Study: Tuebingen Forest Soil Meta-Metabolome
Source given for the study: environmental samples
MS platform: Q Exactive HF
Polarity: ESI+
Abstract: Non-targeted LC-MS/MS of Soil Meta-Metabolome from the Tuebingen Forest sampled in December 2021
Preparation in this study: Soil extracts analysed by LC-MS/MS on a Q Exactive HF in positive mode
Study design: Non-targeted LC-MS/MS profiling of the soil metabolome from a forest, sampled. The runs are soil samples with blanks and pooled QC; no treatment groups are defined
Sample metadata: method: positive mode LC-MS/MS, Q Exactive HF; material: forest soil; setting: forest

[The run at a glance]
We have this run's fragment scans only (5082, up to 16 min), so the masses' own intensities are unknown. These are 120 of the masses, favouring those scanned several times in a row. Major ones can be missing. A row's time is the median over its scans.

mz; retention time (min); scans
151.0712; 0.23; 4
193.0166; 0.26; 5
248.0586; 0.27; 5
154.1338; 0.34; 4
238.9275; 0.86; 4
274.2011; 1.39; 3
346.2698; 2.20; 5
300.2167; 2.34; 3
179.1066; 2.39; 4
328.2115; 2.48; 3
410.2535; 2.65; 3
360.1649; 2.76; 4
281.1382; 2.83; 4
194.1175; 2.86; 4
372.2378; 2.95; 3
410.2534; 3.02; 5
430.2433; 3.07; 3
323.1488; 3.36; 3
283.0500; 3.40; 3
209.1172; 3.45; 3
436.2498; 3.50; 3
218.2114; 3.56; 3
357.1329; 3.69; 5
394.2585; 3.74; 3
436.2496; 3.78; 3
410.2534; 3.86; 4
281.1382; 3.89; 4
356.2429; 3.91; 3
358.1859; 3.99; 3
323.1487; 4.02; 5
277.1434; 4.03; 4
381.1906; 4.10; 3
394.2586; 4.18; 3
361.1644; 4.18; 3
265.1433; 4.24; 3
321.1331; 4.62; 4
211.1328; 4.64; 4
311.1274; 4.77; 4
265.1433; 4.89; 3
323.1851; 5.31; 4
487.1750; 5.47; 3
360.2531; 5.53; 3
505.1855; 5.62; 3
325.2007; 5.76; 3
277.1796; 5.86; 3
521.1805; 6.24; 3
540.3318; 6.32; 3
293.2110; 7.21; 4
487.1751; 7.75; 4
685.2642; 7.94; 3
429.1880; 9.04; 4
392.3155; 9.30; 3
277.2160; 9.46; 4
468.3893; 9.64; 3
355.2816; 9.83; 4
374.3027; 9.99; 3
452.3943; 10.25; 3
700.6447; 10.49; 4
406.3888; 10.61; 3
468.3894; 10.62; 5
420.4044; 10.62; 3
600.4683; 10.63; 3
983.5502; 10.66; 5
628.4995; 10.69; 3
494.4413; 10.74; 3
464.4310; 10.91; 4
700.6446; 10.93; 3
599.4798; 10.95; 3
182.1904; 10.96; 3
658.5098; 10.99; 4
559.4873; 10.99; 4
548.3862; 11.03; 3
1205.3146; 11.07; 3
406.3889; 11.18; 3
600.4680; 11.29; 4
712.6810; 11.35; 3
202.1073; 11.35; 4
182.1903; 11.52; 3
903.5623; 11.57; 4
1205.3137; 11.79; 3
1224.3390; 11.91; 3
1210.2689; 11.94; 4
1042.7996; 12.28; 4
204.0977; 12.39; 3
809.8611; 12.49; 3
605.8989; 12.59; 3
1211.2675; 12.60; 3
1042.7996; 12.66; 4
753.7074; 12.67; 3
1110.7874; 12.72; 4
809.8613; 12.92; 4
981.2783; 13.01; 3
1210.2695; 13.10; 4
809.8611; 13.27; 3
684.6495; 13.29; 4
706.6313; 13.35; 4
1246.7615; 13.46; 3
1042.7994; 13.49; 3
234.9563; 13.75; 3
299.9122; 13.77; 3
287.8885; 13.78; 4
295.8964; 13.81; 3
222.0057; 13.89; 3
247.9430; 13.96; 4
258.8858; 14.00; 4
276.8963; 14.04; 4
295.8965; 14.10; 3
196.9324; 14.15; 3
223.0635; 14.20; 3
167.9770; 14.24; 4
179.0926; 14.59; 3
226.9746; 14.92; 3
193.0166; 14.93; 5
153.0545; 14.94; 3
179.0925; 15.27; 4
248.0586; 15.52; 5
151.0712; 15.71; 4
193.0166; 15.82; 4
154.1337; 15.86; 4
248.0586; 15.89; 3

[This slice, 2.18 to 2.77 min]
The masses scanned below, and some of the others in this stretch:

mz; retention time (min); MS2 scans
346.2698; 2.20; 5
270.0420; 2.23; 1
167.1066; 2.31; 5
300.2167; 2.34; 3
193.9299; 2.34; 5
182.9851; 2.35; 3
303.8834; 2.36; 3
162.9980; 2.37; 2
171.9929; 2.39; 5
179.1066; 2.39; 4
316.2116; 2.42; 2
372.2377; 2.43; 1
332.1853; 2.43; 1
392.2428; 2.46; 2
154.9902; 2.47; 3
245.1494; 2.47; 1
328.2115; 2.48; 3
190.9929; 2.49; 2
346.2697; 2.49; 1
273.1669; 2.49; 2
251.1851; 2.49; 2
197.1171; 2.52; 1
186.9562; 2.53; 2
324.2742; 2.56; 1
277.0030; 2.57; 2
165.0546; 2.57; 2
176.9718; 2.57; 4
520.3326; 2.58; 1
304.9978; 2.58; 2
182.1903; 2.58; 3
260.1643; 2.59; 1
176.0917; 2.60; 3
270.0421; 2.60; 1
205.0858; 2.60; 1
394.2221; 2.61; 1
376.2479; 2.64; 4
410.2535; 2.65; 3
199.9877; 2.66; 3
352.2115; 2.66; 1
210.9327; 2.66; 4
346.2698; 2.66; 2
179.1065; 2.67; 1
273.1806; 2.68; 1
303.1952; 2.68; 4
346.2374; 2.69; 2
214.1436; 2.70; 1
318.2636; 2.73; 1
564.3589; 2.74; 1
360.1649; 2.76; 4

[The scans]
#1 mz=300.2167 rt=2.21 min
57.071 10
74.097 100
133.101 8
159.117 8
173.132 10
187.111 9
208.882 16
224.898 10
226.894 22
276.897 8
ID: The ion is C16H30NO4+.
Peak formulas, by exact mass: 57.071 C4H9+; 173.132 C13H17+; 187.111 C13H15O+

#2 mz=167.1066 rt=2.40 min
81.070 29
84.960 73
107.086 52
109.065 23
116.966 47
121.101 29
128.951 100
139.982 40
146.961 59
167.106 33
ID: C10H15O2+; most likely C10H14O2 as [M+H]+. No structure assigned. Some main peaks are unassigned, so the spectrum may be mixed.

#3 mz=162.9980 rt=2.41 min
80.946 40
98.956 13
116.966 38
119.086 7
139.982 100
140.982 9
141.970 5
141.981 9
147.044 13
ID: Reads as inorganic or metal-containing ion.

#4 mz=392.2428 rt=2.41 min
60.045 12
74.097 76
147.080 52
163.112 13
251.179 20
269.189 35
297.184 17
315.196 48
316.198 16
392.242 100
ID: The ion is C22H34NO5+. Likely class: Prenol lipids.
Peak formulas, by exact mass: 163.112 C11H15O+; 251.179 C19H23+; 315.196 C20H27O3+; 392.242 C22H34NO5+ precursor

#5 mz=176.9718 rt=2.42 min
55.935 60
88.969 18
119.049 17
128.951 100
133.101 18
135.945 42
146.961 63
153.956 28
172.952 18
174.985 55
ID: Reads as iron adduct ion (FeC4H6N2ONa+).

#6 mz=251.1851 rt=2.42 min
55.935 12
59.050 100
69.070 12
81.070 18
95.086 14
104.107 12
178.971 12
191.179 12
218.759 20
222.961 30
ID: C12H27O5+; most likely C12H26O5 as [M+H]+. No structure assigned. Likely class: Organooxygen compounds.
Peak formulas, by exact mass: 59.050 C3H7O+; 69.070 C5H9+; 81.070 C6H9+; 95.086 C7H11+
Chance of each structure for C12H26O5 [M+H]+: Tetrapropylene glycol, CC(O)COC(C)COC(C)COC(C)CO: 36%; something else: 64%

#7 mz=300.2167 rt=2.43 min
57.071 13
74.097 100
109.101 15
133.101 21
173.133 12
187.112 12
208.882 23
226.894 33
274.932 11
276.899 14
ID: The ion is C16H30NO4+.
Peak formulas, by exact mass: 57.071 C4H9+; 109.101 C8H13+; 173.133 C13H17+; 187.112 C13H15O+

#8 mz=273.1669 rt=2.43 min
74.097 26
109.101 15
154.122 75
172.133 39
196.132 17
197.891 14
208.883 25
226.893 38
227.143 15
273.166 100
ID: Elutes with scan 6, and the two masses fit one molecule, C12H26O5, as [M+H]+ there and [M+Na]+ here. So this ion is probably C12H26NaO5+.

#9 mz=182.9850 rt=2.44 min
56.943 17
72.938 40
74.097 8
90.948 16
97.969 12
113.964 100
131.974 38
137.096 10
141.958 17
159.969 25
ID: Reads as inorganic or metal-containing ion.

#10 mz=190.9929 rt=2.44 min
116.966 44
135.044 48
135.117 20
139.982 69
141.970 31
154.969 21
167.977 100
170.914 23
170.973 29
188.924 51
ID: Reads as inorganic or metal-containing ion. This scan alone may not settle the call.

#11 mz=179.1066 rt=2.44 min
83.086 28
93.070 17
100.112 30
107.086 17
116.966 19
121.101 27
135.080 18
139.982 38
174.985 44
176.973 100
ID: The ion is C11H15O2+. Some main peaks are unassigned, so the spectrum may be mixed.

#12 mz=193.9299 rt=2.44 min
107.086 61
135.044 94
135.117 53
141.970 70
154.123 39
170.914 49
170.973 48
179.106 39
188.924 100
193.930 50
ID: Reads as inorganic or metal-containing ion. This scan alone may not settle the call.

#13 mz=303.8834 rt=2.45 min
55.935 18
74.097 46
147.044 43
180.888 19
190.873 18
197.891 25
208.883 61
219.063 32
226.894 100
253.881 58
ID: Small ions: 74.097 C4H12N+. No confident formula. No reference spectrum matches.

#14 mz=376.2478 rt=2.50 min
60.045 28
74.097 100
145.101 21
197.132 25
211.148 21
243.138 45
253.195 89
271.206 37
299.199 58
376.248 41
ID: The ion is C22H34NO4+. Likely class: Prenol lipids.
Peak formulas, by exact mass: 197.132 C15H17+; 211.148 C16H19+; 243.138 C16H19O2+; 253.195 C19H25+; 271.206 C19H27O+; 376.248 C22H34NO4+ precursor

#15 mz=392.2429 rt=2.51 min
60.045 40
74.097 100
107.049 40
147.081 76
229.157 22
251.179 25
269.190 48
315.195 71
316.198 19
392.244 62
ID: The ion is C22H34NO5+. Likely class: Prenol lipids.
Peak formulas, by exact mass: 107.049 C7H7O+; 251.179 C19H23+; 269.190 C19H25O+; 392.244 C22H34NO5+ precursor

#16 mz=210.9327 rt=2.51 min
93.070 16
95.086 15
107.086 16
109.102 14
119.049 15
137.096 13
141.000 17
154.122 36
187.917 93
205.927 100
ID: No confident formula. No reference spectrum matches.

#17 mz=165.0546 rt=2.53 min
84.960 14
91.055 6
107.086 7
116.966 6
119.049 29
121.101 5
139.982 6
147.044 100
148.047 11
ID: The ion is C9H9O3+.
Peak formulas, by exact mass: 91.055 C7H7+; 119.049 C8H7O+; 147.044 C9H7O2+

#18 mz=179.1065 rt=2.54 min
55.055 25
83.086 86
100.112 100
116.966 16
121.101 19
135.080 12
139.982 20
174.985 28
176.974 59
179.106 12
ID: The ion is C11H15O2+. Some main peaks are unassigned, so the spectrum may be mixed.

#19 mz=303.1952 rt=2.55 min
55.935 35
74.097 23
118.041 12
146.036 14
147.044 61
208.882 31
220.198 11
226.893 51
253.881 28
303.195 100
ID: Ion formula probably C19H27O3+. This scan alone may not settle the call. Some main peaks are unassigned, so the spectrum may be mixed.

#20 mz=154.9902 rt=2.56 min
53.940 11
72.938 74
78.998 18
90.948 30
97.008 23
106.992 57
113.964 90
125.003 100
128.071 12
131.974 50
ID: Reads as iron adduct ion (FeC4H7N2O+).

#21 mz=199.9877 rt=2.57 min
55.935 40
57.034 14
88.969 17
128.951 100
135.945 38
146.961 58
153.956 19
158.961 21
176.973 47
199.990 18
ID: Reads as inorganic or metal-containing ion.

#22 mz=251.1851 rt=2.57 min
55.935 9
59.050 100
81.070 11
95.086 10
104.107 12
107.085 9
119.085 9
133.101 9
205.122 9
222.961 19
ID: C12H27O5+; most likely C12H26O5 as [M+H]+. No structure assigned. Likely class: Organooxygen compounds.
Peak formulas, by exact mass: 59.050 C3H7O+; 81.070 C6H9+; 95.086 C7H11+; 107.085 C8H11+; 119.085 C9H11+
Chance of each structure for C12H26O5 [M+H]+: Tetrapropylene glycol, CC(O)COC(C)COC(C)COC(C)CO: 36%; something else: 64%

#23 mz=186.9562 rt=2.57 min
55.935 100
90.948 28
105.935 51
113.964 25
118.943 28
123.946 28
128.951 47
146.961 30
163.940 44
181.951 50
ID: Reads as inorganic or metal-containing ion.

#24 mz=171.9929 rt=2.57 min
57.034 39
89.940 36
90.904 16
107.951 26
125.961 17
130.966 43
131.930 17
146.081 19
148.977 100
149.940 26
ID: Reads as iron adduct ion (FeC4H8N2O2+).

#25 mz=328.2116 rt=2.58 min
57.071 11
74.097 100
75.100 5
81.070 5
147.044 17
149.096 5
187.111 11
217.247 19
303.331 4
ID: Ion formula probably C17H30NO5+.
Peak formulas, by exact mass: 57.071 C4H9+; 81.070 C6H9+; 147.044 C9H7O2+

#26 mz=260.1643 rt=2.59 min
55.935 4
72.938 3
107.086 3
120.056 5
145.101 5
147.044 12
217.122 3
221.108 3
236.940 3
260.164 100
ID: The ion is C16H22NO2+.
Peak formulas, by exact mass: 107.086 C8H11+; 147.044 C9H7O2+; 260.164 C16H22NO2+ precursor

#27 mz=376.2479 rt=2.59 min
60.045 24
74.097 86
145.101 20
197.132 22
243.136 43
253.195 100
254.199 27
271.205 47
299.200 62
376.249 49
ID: The ion is C22H34NO4+. Likely class: Prenol lipids.
Peak formulas, by exact mass: 197.132 C15H17+; 253.195 C19H25+; 376.249 C22H34NO4+ precursor

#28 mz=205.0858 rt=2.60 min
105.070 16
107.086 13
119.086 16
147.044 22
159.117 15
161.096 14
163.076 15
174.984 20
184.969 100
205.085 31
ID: The ion is C12H13O3+.

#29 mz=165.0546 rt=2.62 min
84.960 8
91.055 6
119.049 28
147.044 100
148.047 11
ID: The ion is C9H9O3+.
Peak formulas, by exact mass: 91.055 C7H7+; 119.049 C8H7O+; 147.044 C9H7O2+

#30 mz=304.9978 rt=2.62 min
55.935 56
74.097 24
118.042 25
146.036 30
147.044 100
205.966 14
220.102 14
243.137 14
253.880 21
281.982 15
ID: No confident formula. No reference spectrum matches.

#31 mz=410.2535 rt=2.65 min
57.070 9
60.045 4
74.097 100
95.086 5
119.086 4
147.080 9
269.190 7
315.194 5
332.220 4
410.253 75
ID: The ion is C22H36NO6+.
Peak formulas, by exact mass: 57.070 C4H9+; 60.045 C2H6NO+; 74.097 C4H12N+; 95.086 C7H11+; 119.086 C9H11+; 269.190 C19H25O+; 410.253 C22H36NO6+ precursor

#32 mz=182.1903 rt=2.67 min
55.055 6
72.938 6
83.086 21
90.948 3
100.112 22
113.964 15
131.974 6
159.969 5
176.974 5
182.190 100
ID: The ion is C12H24N+. Likely class: Organonitrogen compounds.
Peak formulas, by exact mass: 55.055 C4H7+; 83.086 C6H11+; 100.112 C6H14N+; 182.190 C12H24N+ precursor

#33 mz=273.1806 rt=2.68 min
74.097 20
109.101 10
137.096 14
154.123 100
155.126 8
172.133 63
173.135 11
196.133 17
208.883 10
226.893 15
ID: The ion is C13H25N2O4+.
Peak formulas, by exact mass: 74.097 C4H12N+; 109.101 C8H13+; 137.096 C9H13O+; 154.123 C9H16NO+; 172.133 C9H18NO2+; 196.133 C11H18NO2+

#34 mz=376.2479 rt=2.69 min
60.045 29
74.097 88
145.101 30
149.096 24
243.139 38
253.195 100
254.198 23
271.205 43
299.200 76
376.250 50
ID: The ion is C22H34NO4+. Likely class: Prenol lipids.
Peak formulas, by exact mass: 243.139 C16H19O2+; 253.195 C19H25+; 271.205 C19H27O+; 299.200 C20H27O2+; 376.250 C22H34NO4+ precursor

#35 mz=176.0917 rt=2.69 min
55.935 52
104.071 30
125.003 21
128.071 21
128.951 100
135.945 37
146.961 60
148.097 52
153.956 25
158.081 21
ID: Ion formula probably C7H14NO4+. Some main peaks are unassigned, so the spectrum may be mixed.

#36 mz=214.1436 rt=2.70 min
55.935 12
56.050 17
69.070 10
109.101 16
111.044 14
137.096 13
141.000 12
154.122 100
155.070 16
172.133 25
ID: The ion is C11H20NO3+.
Peak formulas, by exact mass: 56.050 C3H6N+; 69.070 C5H9+; 109.101 C8H13+; 111.044 C6H7O2+; 137.096 C9H13O+; 154.122 C9H16NO+; 155.070 C8H11O3+; 172.133 C9H18NO2+

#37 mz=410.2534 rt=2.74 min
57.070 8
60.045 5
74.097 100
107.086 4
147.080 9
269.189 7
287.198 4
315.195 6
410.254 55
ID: The ion is C22H36NO6+.
Peak formulas, by exact mass: 57.070 C4H9+; 60.045 C2H6NO+; 74.097 C4H12N+; 107.086 C8H11+; 315.195 C20H27O3+; 410.254 C22H36NO6+ precursor

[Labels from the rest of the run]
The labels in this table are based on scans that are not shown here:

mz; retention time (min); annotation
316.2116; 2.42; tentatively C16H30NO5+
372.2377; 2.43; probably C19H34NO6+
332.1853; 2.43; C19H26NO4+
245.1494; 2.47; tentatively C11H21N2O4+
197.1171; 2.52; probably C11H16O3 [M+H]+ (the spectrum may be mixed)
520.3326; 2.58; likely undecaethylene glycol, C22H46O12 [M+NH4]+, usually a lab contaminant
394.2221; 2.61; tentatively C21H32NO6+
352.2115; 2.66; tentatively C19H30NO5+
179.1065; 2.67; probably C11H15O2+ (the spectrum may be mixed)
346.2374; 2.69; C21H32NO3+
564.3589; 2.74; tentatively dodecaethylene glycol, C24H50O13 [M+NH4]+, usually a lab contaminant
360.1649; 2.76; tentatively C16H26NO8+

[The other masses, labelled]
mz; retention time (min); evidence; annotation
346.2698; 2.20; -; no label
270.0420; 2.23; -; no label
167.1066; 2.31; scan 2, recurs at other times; probably C10H14O2 [M+H]+ (the spectrum may be mixed) (perhaps background, or a peak's tail)
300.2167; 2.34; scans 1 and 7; C16H30NO4+
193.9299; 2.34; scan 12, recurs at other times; probably an inorganic or metal-containing ion (perhaps background, or a peak's tail)
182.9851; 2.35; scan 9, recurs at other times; probably an inorganic or metal-containing ion (perhaps background, or a peak's tail)
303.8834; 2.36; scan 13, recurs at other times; no label (perhaps background, or a peak's tail)
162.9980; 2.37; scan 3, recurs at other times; probably an inorganic or metal-containing ion (perhaps background, or a peak's tail)
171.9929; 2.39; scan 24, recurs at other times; probably an iron adduct ion (perhaps background, or a peak's tail)
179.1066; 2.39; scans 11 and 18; probably C11H15O2+ (the spectrum may be mixed)
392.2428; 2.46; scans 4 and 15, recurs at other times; C22H34NO5+ (perhaps background, or a peak's tail)
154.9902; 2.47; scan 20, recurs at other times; probably an iron adduct ion (perhaps background, or a peak's tail)
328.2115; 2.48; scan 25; tentatively C17H30NO5+
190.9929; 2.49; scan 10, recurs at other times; probably an inorganic or metal-containing ion (perhaps background, or a peak's tail)
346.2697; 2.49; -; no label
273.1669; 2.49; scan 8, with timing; probably [M+Na]+ of the molecule that gives 251.1851 (C12H26O5)
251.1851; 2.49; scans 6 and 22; probably C12H26O5 [M+H]+
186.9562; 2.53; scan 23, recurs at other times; probably an inorganic or metal-containing ion (perhaps background, or a peak's tail)
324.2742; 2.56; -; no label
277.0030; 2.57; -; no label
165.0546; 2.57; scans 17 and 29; C9H9O3+
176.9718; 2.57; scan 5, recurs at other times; probably an iron adduct ion (perhaps background, or a peak's tail)
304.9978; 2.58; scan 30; no label
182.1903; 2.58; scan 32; C12H24N+
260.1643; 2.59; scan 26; C16H22NO2+
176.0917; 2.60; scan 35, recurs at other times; tentatively C7H14NO4+ (the spectrum may be mixed) (perhaps background, or a peak's tail)
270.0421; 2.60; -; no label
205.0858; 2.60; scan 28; probably C12H13O3+
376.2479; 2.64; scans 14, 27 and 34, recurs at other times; C22H34NO4+ (perhaps background, or a peak's tail)
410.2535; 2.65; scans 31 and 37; C22H36NO6+
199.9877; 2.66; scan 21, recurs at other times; probably an inorganic or metal-containing ion (perhaps background, or a peak's tail)
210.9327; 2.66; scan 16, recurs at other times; no label (perhaps background, or a peak's tail)
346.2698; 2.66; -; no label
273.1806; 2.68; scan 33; C13H25N2O4+
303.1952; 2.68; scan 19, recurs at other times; tentatively C19H27O3+ (the spectrum may be mixed) (perhaps background, or a peak's tail)
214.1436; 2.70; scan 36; C11H20NO3+
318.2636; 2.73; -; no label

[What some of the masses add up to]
- At 2.49 min, 2 masses probably come from one molecule, C12H26O5: 251.1851 [M+H]+ and 273.1669 [M+Na]+.